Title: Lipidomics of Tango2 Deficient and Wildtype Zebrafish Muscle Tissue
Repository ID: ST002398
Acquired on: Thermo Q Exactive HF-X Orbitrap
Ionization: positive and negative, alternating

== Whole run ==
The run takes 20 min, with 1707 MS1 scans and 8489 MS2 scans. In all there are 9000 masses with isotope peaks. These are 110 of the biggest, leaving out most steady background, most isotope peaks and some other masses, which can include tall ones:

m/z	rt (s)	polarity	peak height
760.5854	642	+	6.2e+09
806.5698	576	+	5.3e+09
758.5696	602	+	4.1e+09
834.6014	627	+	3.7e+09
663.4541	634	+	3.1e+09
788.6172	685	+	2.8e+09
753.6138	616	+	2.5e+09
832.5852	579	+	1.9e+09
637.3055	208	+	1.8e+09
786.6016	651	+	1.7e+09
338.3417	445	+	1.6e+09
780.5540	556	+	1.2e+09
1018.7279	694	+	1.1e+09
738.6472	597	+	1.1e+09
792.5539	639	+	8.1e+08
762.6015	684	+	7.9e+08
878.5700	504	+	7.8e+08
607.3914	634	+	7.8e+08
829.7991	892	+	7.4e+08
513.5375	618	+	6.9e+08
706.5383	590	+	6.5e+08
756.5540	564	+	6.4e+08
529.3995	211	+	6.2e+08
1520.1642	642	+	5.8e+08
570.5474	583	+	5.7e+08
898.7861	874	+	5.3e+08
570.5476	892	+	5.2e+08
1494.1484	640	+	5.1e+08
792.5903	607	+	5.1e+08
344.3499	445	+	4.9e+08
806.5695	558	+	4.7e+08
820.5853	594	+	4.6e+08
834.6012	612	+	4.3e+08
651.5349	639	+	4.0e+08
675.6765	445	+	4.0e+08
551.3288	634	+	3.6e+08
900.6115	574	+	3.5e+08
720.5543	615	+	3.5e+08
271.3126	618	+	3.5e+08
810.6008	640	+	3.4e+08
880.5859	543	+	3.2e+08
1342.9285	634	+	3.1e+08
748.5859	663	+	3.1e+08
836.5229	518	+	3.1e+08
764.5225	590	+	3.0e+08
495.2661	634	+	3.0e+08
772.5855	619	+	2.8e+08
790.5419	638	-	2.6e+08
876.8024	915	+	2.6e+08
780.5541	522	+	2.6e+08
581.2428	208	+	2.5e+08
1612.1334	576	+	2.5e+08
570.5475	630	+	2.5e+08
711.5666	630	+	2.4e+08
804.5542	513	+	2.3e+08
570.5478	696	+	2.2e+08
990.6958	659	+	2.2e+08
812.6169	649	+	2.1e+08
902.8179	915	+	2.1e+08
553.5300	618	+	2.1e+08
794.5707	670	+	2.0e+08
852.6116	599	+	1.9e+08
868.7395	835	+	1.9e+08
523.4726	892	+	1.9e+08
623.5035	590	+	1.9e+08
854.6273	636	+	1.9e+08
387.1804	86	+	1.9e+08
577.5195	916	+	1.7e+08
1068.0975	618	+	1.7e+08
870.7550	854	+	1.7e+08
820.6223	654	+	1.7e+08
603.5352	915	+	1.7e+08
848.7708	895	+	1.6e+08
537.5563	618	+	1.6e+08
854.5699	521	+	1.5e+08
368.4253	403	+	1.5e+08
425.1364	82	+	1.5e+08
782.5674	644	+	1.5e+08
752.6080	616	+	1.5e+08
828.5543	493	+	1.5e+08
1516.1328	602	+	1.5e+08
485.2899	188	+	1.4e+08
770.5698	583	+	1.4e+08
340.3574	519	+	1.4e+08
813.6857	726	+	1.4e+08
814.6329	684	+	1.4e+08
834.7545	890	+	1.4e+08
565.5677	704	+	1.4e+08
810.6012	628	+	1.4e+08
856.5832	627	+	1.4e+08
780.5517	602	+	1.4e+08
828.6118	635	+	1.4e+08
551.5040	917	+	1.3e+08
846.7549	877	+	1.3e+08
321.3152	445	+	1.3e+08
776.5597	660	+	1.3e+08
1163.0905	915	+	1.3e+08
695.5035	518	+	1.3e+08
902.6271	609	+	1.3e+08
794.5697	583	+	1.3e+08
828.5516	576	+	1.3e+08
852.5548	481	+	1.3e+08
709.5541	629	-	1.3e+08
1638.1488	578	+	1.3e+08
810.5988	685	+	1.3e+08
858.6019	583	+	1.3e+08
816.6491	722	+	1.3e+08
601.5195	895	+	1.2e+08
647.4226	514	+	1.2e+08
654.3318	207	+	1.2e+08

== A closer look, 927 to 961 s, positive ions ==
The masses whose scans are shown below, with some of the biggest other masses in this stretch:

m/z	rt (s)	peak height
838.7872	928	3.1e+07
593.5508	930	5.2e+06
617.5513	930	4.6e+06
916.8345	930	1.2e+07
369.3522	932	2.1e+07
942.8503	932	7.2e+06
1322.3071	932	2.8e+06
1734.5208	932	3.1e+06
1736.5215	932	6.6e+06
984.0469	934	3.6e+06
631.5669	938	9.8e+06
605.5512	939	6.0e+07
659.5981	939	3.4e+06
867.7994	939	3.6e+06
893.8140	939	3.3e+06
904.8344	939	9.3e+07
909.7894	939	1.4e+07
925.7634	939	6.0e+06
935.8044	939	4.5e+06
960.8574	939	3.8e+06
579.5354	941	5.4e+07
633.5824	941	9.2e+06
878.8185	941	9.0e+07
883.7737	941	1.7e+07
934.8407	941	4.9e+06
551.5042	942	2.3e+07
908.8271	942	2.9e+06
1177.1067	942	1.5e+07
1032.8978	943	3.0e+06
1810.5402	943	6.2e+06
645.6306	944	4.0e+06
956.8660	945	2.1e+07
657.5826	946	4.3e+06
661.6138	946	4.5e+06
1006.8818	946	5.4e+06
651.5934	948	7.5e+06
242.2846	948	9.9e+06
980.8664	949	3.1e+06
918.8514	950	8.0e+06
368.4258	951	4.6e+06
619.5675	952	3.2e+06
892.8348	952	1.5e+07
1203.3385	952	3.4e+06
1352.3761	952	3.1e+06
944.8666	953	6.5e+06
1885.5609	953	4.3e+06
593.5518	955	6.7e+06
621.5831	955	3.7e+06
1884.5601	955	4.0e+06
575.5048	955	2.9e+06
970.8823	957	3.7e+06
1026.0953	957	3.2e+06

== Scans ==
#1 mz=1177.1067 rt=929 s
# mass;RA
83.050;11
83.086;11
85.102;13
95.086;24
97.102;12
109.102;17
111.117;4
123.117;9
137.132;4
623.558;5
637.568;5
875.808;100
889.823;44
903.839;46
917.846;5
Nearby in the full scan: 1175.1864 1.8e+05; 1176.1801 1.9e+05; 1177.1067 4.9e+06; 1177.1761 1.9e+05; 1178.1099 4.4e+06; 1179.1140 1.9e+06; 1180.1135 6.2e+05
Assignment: Fragments with one fitting formula: 123.117 C9H15+, 109.102 C8H13+, 97.102 C7H13+, 95.086 C7H11+, 85.102 C6H13+, 83.086 C6H11+, 83.050 C5H7O+. No confident formula. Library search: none.

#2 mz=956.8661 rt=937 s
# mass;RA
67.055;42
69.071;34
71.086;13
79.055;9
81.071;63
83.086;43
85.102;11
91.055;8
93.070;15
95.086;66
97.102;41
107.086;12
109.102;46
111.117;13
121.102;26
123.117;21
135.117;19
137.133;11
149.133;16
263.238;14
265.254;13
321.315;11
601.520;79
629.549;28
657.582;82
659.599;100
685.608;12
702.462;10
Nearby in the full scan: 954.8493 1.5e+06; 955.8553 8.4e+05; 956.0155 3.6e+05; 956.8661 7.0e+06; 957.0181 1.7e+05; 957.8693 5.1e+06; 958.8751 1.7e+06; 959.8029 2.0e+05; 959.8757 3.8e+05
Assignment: triacylglycerol; TG 58:4; C61H110O6; [M+NH4]+. Sum composition; the individual chains are not resolved.
Peak formulas, by exact mass: 67.055: C5H7+; 69.071: C5H9+; 71.086: C5H11+; 79.055: C6H7+; 81.071: C6H9+; 83.086: C6H11+; 85.102: C6H13+; 91.055: C7H7+; 93.070: C7H9+; 95.086: C7H11+; 97.102: C7H13+; 107.086: C8H11+; 109.102: C8H13+; 111.117: C8H15+; 121.102: C9H13+; 123.117: C9H15+; 135.117: C10H15+; 137.133: C10H17+; 149.133: C11H17+; 263.238: C18H31O+; 265.254: C18H33O+; 601.520: C39H69O4+; 657.582: C43H77O4+; 659.599: C43H79O4+

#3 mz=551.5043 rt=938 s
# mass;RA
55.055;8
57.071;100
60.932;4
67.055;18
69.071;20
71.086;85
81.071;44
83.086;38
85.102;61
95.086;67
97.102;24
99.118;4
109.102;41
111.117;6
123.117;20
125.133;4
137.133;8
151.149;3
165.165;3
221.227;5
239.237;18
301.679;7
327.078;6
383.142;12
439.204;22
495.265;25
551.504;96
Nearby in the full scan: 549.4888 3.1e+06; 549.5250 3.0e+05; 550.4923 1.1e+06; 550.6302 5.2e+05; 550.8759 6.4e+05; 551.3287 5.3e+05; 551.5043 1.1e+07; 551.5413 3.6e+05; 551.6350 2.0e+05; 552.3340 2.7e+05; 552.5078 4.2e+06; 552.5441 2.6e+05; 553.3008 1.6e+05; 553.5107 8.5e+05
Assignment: The ion is C35H67O4+. Estimated probability 1.00.
Peak formulas, by exact mass: 55.055: C4H7+; 57.071: C4H9+; 67.055: C5H7+; 69.071: C5H9+; 71.086: C5H11+; 81.071: C6H9+; 83.086: C6H11+; 85.102: C6H13+; 95.086: C7H11+; 97.102: C7H13+; 99.118: C7H15+; 109.102: C8H13+; 111.117: C8H15+; 123.117: C9H15+; 137.133: C10H17+; 221.227: C16H29+; 551.504: precursor

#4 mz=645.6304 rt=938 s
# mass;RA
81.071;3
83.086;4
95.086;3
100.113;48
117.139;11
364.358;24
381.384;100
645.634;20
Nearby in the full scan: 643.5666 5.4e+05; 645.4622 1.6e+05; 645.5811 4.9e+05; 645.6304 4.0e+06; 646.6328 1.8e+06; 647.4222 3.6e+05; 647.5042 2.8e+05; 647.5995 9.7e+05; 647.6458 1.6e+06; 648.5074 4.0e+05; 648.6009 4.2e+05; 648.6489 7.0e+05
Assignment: Tentatively N-[6-[[(Z)-octadec-9-enoyl]amino]hexyl]octadec-9-enamide, CCCCCCCCC=CCCCCCCCC(=O)NCCCCCCNC(=O)CCCCCCCC=CCCCCCCCC or a related isomer (C42H80N2O2, [M+H]+). Estimated probability 0.53.
Peak formulas, by exact mass: 83.086: C6H11+; 100.113: C6H14N+; 117.139: C6H17N2+; 364.358: C24H46NO+; 381.384: C24H49N2O+; 645.634: precursor
Ranked candidates for C42H80N2O2 [M+H]+: N-[6-[[(Z)-octadec-9-enoyl]amino]hexyl]octadec-9-enamide, CCCCCCCCC=CCCCCCCCC(=O)NCCCCCCNC(=O)CCCCCCCC=CCCCCCCCC, p=44%; other, p=56%

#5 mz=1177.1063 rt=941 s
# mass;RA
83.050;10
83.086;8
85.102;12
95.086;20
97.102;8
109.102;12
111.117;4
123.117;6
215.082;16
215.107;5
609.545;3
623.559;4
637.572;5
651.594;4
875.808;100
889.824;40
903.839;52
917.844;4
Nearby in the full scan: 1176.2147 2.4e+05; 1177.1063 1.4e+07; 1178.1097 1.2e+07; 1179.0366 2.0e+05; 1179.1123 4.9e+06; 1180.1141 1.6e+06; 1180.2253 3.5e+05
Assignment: Fragments with one fitting formula: 123.117 C9H15+, 109.102 C8H13+, 97.102 C7H13+, 95.086 C7H11+, 85.102 C6H13+, 83.086 C6H11+, 83.050 C5H7O+. No confident formula. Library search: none.

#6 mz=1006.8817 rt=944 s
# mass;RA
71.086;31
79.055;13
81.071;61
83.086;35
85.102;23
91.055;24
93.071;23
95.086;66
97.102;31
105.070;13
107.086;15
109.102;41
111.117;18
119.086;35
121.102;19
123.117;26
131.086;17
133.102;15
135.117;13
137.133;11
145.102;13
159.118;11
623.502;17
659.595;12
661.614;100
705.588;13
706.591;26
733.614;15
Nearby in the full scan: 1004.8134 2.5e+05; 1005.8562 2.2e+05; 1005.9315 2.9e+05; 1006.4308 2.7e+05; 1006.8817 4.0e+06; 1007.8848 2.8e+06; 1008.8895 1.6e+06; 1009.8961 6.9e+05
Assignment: triacylglycerol; TG 62:7; C65H112O6; [M+NH4]+. Only the total of carbons and double bonds is known.
Peak formulas, by exact mass: 71.086: C5H11+; 79.055: C6H7+; 81.071: C6H9+; 83.086: C6H11+; 85.102: C6H13+; 91.055: C7H7+; 93.071: C7H9+; 95.086: C7H11+; 97.102: C7H13+; 105.070: C8H9+; 107.086: C8H11+; 109.102: C8H13+; 111.117: C8H15+; 119.086: C9H11+; 121.102: C9H13+; 123.117: C9H15+; 131.086: C10H11+; 133.102: C10H13+; 135.117: C10H15+; 137.133: C10H17+; 145.102: C11H13+; 159.118: C12H15+; 661.614: C43H81O4+; 706.591: C47H78O4+•; 733.614: C49H81O4+

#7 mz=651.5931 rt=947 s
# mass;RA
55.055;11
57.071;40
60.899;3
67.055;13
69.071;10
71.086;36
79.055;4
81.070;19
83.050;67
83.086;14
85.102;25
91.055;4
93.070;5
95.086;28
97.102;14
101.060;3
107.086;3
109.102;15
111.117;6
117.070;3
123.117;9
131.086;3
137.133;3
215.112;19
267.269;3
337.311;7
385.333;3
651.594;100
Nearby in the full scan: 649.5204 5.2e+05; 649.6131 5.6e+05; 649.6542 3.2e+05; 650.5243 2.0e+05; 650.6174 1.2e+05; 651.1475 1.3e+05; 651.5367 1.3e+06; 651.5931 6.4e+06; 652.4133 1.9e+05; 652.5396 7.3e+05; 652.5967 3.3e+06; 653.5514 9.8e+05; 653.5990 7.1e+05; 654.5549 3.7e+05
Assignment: Ion C41H79O5+, likely [M+H]+ of C41H78O5; structure open. Estimated probability 0.80.
Peak formulas, by exact mass: 55.055: C4H7+; 57.071: C4H9+; 67.055: C5H7+; 69.071: C5H9+; 71.086: C5H11+; 79.055: C6H7+; 81.070: C6H9+; 83.050: C5H7O+; 83.086: C6H11+; 85.102: C6H13+; 91.055: C7H7+; 93.070: C7H9+; 95.086: C7H11+; 97.102: C7H13+; 107.086: C8H11+; 109.102: C8H13+; 111.117: C8H15+; 117.070: C9H9+; 123.117: C9H15+; 131.086: C10H11+; 137.133: C10H17+; 267.269: C18H35O+; 337.311: C22H41O2+; 385.333: C23H45O4+; 651.594: precursor
Ranked candidates: CCCCCCCCCCCCCCCCCC(=O)OCC1(COC(=O)CCCCCCCCCCCCCCCCC)COC1 as [M+H]+ (in silico), p=13%; CCCCCCCCCCCCCCCCCC(=O)OCC(CO)(CO)COC(=O)CCCCCCCCCCCCCCCCC as [M+H-H2O]+, p=6%; other, p=81%

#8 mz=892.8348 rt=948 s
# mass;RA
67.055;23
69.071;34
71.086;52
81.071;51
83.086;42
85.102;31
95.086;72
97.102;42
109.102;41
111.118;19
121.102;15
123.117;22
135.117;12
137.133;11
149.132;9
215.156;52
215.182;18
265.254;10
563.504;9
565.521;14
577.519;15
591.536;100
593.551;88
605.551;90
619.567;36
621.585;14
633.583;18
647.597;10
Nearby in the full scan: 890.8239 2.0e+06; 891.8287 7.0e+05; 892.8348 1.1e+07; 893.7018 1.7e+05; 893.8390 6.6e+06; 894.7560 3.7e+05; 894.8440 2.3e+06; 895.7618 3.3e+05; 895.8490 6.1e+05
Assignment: [M+NH4]+ of TG 53:1, C56H106O6 (rule-based lipid annotation). Only the total of carbons and double bonds is known.
Peak formulas, by exact mass: 67.055: C5H7+; 69.071: C5H9+; 71.086: C5H11+; 81.071: C6H9+; 83.086: C6H11+; 85.102: C6H13+; 95.086: C7H11+; 97.102: C7H13+; 109.102: C8H13+; 111.118: C8H15+; 121.102: C9H13+; 123.117: C9H15+; 135.117: C10H15+; 137.133: C10H17+; 265.254: C18H33O+; 565.521: C36H69O4+; 591.536: C38H71O4+; 593.551: C38H73O4+; 605.551: C39H73O4+; 619.567: C40H75O4+; 621.585: C40H77O4+; 633.583: C41H77O4+

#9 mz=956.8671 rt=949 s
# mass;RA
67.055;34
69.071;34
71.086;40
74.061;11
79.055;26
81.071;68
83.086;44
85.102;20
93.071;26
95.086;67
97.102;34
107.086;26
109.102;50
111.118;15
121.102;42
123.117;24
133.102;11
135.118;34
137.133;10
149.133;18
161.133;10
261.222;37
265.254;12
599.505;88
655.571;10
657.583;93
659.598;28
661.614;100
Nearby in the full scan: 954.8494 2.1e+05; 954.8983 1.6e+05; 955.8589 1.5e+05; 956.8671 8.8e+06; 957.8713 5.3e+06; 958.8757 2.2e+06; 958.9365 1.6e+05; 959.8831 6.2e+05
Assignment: The ion is C61H114NO6+. Estimated probability 0.99.
Peak formulas, by exact mass: 67.055: C5H7+; 69.071: C5H9+; 71.086: C5H11+; 79.055: C6H7+; 81.071: C6H9+; 83.086: C6H11+; 85.102: C6H13+; 93.071: C7H9+; 95.086: C7H11+; 97.102: C7H13+; 107.086: C8H11+; 109.102: C8H13+; 111.118: C8H15+; 121.102: C9H13+; 123.117: C9H15+; 133.102: C10H13+; 135.118: C10H15+; 137.133: C10H17+; 149.133: C11H17+; 161.133: C12H17+; 261.222: C18H29O+; 265.254: C18H33O+; 599.505: C39H67O4+; 655.571: C43H75O4+; 657.583: C43H77O4+; 659.598: C43H79O4+; 661.614: C43H81O4+

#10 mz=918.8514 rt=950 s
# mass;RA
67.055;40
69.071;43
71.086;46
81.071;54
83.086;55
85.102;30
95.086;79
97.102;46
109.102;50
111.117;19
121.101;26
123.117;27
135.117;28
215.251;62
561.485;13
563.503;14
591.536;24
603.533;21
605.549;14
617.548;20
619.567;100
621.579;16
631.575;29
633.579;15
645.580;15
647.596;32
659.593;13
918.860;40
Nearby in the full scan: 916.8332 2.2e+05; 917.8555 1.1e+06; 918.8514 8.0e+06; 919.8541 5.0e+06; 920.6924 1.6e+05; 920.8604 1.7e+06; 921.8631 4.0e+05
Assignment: [M+NH4]+ of TG 55:2, C58H108O6 (rule-based lipid annotation). Sum composition; the individual chains are not resolved.
Peak formulas, by exact mass: 67.055: C5H7+; 69.071: C5H9+; 71.086: C5H11+; 81.071: C6H9+; 83.086: C6H11+; 85.102: C6H13+; 95.086: C7H11+; 97.102: C7H13+; 109.102: C8H13+; 111.117: C8H15+; 121.101: C9H13+; 123.117: C9H15+; 135.117: C10H15+; 591.536: C38H71O4+; 619.567: C40H75O4+; 918.860: precursor

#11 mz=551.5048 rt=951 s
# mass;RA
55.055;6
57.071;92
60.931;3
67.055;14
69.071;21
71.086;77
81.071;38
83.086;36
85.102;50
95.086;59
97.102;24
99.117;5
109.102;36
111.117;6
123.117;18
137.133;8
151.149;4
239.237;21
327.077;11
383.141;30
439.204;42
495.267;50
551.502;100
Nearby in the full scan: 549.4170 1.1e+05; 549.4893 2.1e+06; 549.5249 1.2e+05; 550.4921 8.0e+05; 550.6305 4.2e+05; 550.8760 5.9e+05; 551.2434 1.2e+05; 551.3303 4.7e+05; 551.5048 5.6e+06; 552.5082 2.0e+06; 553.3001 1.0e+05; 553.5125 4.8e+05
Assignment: Level 4: C35H67O4+.
Peak formulas, by exact mass: 55.055: C4H7+; 57.071: C4H9+; 67.055: C5H7+; 69.071: C5H9+; 71.086: C5H11+; 81.071: C6H9+; 83.086: C6H11+; 85.102: C6H13+; 95.086: C7H11+; 97.102: C7H13+; 99.117: C7H15+; 109.102: C8H13+; 111.117: C8H15+; 123.117: C9H15+; 137.133: C10H17+; 151.149: C11H19+; 551.502: precursor

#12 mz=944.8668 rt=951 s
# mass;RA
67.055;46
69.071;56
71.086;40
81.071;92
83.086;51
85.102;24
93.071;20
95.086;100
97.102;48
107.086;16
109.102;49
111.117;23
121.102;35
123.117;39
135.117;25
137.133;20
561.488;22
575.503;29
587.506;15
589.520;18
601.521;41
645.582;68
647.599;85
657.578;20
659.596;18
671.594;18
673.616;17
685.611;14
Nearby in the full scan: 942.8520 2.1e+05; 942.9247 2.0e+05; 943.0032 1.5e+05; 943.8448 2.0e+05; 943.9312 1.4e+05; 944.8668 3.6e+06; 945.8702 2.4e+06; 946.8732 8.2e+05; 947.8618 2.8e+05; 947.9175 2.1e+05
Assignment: [M+NH4]+ of TG 57:3, C60H110O6 (rule-based lipid annotation).
Peak formulas, by exact mass: 67.055: C5H7+; 69.071: C5H9+; 71.086: C5H11+; 81.071: C6H9+; 83.086: C6H11+; 85.102: C6H13+; 93.071: C7H9+; 95.086: C7H11+; 97.102: C7H13+; 107.086: C8H11+; 109.102: C8H13+; 111.117: C8H15+; 121.102: C9H13+; 123.117: C9H15+; 135.117: C10H15+; 137.133: C10H17+; 561.488: C36H65O4+; 587.506: C38H67O4+; 589.520: C38H69O4+; 601.521: C39H69O4+; 647.599: C42H79O4+; 673.616: C44H81O4+

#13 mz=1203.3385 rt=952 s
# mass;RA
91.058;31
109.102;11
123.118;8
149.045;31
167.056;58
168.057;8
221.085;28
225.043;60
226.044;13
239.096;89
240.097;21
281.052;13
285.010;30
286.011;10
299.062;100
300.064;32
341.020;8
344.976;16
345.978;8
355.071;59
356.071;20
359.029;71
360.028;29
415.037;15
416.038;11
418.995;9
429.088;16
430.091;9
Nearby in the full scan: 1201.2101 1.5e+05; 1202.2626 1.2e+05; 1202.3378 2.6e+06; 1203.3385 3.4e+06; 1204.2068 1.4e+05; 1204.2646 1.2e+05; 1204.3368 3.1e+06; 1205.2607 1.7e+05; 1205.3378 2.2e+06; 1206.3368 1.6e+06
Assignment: Fragments with one fitting formula: 149.045 C5H9O5+, 123.118 C9H15+, 109.102 C8H13+. No confident formula. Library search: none.

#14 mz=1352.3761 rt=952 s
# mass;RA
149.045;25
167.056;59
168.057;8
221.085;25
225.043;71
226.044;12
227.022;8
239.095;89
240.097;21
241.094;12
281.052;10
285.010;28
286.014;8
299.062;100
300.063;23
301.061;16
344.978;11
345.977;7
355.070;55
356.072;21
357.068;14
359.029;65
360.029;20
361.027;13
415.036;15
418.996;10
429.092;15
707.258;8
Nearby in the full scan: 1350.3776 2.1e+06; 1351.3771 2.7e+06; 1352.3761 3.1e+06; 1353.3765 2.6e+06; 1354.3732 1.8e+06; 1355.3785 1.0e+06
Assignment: Fragments with one fitting formula: 149.045 C5H9O5+. No confident formula. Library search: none.

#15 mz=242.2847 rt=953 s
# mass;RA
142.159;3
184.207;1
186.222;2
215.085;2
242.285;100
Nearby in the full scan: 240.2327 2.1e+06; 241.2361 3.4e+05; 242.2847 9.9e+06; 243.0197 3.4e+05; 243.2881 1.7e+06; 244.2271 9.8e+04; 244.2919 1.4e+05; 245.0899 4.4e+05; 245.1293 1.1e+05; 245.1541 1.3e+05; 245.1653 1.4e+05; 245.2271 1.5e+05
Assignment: Tetrabutylammonium, CCCC[N+](CCCC)(CCCC)CCCC or a close isomer (C16H36N, [M]+). Estimated probability 0.90.
Peak formulas, by exact mass: 142.159: C9H20N+; 184.207: C12H26N+ loss of C4H10; 186.222: C12H28N+ loss of C4H8; 242.285: precursor
Ranked candidates for C16H36N [M]+: Tetrabutylammonium, CCCC[N+](CCCC)(CCCC)CCCC, p=42%; other, p=58%

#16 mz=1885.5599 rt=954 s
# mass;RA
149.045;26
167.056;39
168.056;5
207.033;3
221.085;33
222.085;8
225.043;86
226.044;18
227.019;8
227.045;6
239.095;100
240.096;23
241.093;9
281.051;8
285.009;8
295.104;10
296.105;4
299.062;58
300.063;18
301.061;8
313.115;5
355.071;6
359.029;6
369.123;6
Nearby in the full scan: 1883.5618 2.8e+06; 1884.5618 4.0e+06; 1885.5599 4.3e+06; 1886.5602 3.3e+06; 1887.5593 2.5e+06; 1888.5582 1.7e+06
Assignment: Reads as siloxane background ion. Estimated probability 0.95.

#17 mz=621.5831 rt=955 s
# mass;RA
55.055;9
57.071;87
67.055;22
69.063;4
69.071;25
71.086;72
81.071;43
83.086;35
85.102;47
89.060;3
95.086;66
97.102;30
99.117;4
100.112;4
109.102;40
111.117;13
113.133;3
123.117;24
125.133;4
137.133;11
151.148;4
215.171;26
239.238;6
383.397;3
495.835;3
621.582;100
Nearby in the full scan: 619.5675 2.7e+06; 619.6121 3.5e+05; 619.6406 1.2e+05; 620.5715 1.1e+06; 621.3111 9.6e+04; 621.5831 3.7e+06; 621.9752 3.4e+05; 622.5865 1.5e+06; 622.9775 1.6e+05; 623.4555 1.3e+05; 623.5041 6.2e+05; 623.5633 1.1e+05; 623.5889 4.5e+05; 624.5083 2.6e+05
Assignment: Elutes with scan 8, which has this ion among its fragments, so it may be a piece formed before the scan. Going by this scan only: The ion is C40H77O4+. Estimated probability 1.00.
Peak formulas, by exact mass: 55.055: C4H7+; 57.071: C4H9+; 67.055: C5H7+; 69.071: C5H9+; 71.086: C5H11+; 81.071: C6H9+; 83.086: C6H11+; 85.102: C6H13+; 95.086: C7H11+; 97.102: C7H13+; 99.117: C7H15+; 109.102: C8H13+; 111.117: C8H15+; 123.117: C9H15+; 125.133: C9H17+; 137.133: C10H17+; 151.148: C11H19+; 239.238: C16H31O+; 621.582: precursor

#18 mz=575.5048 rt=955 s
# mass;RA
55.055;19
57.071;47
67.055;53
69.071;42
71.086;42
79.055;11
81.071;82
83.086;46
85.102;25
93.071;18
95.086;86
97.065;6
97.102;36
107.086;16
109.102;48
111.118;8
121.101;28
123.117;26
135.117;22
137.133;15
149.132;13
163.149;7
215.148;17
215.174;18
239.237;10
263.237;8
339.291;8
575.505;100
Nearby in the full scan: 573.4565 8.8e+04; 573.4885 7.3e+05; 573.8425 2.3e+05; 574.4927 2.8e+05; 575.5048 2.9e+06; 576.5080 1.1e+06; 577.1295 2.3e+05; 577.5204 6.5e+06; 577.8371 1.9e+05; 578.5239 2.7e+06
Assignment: Ion C37H67O4+, likely [M+H-H2O]+ of C37H68O5; structure open. Estimated probability 0.95.
Peak formulas, by exact mass: 55.055: C4H7+; 57.071: C4H9+; 67.055: C5H7+; 69.071: C5H9+; 71.086: C5H11+; 79.055: C6H7+; 81.071: C6H9+; 83.086: C6H11+; 85.102: C6H13+; 93.071: C7H9+; 95.086: C7H11+; 97.065: C6H9O+; 97.102: C7H13+; 107.086: C8H11+; 109.102: C8H13+; 111.118: C8H15+; 121.101: C9H13+; 123.117: C9H15+; 135.117: C10H15+; 137.133: C10H17+; 149.132: C11H17+; 163.149: C12H19+; 239.237: C16H31O+; 263.237: C18H31O+; 339.291: C21H39O3+; 575.505: precursor

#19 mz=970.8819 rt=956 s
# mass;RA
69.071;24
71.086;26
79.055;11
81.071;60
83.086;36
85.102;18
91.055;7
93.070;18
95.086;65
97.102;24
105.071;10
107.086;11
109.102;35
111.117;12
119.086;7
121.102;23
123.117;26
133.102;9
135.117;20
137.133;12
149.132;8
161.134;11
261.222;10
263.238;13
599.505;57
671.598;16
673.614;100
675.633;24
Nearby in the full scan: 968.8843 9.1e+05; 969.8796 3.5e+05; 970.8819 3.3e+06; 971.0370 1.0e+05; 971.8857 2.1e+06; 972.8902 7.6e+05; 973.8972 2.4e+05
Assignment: [M+NH4]+ of TG 59:4, C62H112O6 (rule-based lipid annotation).
Peak formulas, by exact mass: 69.071: C5H9+; 71.086: C5H11+; 79.055: C6H7+; 81.071: C6H9+; 83.086: C6H11+; 85.102: C6H13+; 91.055: C7H7+; 93.070: C7H9+; 95.086: C7H11+; 97.102: C7H13+; 105.071: C8H9+; 107.086: C8H11+; 109.102: C8H13+; 111.117: C8H15+; 119.086: C9H11+; 121.102: C9H13+; 123.117: C9H15+; 133.102: C10H13+; 135.117: C10H15+; 137.133: C10H17+; 161.134: C12H17+; 261.222: C18H29O+; 263.238: C18H31O+; 599.505: C39H67O4+; 671.598: C44H79O4+; 673.614: C44H81O4+; 675.633: C44H83O4+

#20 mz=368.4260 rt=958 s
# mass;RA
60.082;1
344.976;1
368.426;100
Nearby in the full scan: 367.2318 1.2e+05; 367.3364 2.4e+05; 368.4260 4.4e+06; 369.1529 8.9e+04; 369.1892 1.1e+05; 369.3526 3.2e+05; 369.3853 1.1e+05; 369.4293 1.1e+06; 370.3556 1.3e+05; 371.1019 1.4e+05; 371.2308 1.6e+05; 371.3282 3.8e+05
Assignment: Tentative composition C25H54N+.

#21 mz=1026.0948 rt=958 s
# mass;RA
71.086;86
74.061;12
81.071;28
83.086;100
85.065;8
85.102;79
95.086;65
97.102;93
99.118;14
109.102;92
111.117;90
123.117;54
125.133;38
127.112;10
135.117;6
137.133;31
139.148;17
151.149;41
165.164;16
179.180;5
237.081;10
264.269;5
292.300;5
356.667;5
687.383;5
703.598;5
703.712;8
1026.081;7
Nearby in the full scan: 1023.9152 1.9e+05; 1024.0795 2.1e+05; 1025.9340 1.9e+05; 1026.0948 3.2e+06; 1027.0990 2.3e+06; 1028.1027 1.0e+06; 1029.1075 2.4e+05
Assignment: Fragments with one fitting formula: 165.164 C12H21+, 151.149 C11H19+, 139.148 C10H19+, 137.133 C10H17+, 135.117 C10H15+, 127.112 C8H15O+, 125.133 C9H17+, 123.117 C9H15+, 111.117 C8H15+, 109.102 C8H13+, 99.118 C7H15+, 97.102 C7H13+, 95.086 C7H11+, 85.102 C6H13+, 85.065 C5H9O+, 83.086 C6H11+, 81.071 C6H9+, 74.061 C3H8NO+, 71.086 C5H11+. No confident formula. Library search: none.

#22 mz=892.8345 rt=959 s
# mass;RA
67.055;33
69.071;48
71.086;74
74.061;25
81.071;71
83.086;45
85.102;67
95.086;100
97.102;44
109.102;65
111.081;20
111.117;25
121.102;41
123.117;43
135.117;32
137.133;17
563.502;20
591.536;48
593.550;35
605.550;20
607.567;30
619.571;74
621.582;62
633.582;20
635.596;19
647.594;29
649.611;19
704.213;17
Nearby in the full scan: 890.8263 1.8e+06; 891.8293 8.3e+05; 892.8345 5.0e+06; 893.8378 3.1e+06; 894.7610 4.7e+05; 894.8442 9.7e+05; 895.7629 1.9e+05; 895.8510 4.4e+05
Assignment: The ion is C56H110NO6+. Estimated probability 1.00.
Peak formulas, by exact mass: 67.055: C5H7+; 69.071: C5H9+; 71.086: C5H11+; 81.071: C6H9+; 83.086: C6H11+; 85.102: C6H13+; 95.086: C7H11+; 97.102: C7H13+; 109.102: C8H13+; 111.081: C7H11O+; 111.117: C8H15+; 121.102: C9H13+; 123.117: C9H15+; 135.117: C10H15+; 137.133: C10H17+; 591.536: C38H71O4+; 607.567: C39H75O4+; 619.571: C40H75O4+; 621.582: C40H77O4+

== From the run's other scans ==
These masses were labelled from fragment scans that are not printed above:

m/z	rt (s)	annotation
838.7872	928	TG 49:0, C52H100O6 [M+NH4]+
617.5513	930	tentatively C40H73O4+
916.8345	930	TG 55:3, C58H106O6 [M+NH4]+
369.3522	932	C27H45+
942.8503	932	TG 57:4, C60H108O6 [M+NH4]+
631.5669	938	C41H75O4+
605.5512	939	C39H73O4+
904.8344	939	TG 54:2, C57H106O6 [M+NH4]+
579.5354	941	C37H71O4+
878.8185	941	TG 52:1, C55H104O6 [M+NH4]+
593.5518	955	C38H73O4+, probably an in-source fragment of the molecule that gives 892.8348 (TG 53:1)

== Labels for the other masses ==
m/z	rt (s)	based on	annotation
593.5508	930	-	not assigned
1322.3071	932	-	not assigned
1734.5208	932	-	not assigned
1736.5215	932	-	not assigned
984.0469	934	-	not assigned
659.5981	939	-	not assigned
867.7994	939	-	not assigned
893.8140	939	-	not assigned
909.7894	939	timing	probably [M+Na]+ of the molecule that gives 904.8344 (TG 54:2)
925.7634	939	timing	probably [M+K]+ of the molecule that gives 904.8344 (TG 54:2)
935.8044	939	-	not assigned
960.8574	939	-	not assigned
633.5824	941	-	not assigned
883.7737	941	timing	probably [M+Na]+ of the molecule that gives 878.8185 (TG 52:1)
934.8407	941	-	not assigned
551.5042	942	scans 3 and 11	C35H67O4+
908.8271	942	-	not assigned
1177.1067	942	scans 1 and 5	not assigned
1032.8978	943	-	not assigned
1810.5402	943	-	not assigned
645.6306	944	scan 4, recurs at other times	tentatively N-[6-[[(Z)-octadec-9-enoyl]amino]hexyl]octadec-9-enamide or an isomer, C42H80N2O2 [M+H]+, usually a lab contaminant (perhaps background, or a peak's tail)
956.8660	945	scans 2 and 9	TG 58:4, C61H110O6 [M+NH4]+
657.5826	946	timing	probably an in-source fragment of the molecule that gives 956.8660 (TG 58:4)
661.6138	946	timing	probably an in-source fragment of the molecule that gives 1006.8818 (TG 62:7)
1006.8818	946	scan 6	TG 62:7, C65H112O6 [M+NH4]+
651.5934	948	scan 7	probably C41H78O5 [M+H]+
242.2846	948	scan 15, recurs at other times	Tetrabutylammonium or an isomer, C16H36N [M]+, usually a lab contaminant (perhaps background, or a peak's tail)
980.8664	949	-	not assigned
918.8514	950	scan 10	TG 55:2, C58H108O6 [M+NH4]+
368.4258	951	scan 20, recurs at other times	tentatively C25H54N+ (perhaps background, or a peak's tail)
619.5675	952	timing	probably an in-source fragment of the molecule that gives 892.8348 (TG 53:1)
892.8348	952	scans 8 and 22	TG 53:1, C56H106O6 [M+NH4]+
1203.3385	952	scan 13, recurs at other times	not assigned (perhaps background, or a peak's tail)
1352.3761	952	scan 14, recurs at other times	not assigned (perhaps background, or a peak's tail)
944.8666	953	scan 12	TG 57:3, C60H110O6 [M+NH4]+
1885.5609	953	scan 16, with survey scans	probably an isotope peak of 1884.5601
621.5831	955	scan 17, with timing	C40H77O4+, probably an in-source fragment of the molecule that gives 892.8348 (TG 53:1)
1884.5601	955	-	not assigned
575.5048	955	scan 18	probably C37H68O5 [M+H-H2O]+
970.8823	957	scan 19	TG 59:4, C62H112O6 [M+NH4]+
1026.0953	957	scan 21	not assigned

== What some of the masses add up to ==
- At 939 s, 3 masses probably come from one molecule, TG 54:2 (C57H106O6): 904.8344 [M+NH4]+, 909.7894 [M+Na]+ and 925.7634 [M+K]+.
- At 941 s, 2 masses probably come from one molecule, TG 52:1 (C55H104O6): 878.8185 [M+NH4]+ and 883.7737 [M+Na]+.
- At 945 s, 2 masses probably come from one molecule, TG 58:4 (C61H110O6): 956.8660 [M+NH4]+ and 657.5826 fragment.
- At 946 s, 2 masses probably come from one molecule, TG 62:7 (C65H112O6): 1006.8818 [M+NH4]+ and 661.6138 fragment.
- At 952 s, 4 masses probably come from one molecule, TG 53:1 (C56H106O6): 892.8348 [M+NH4]+, 593.5518 fragment, 619.5675 fragment and 621.5831 fragment.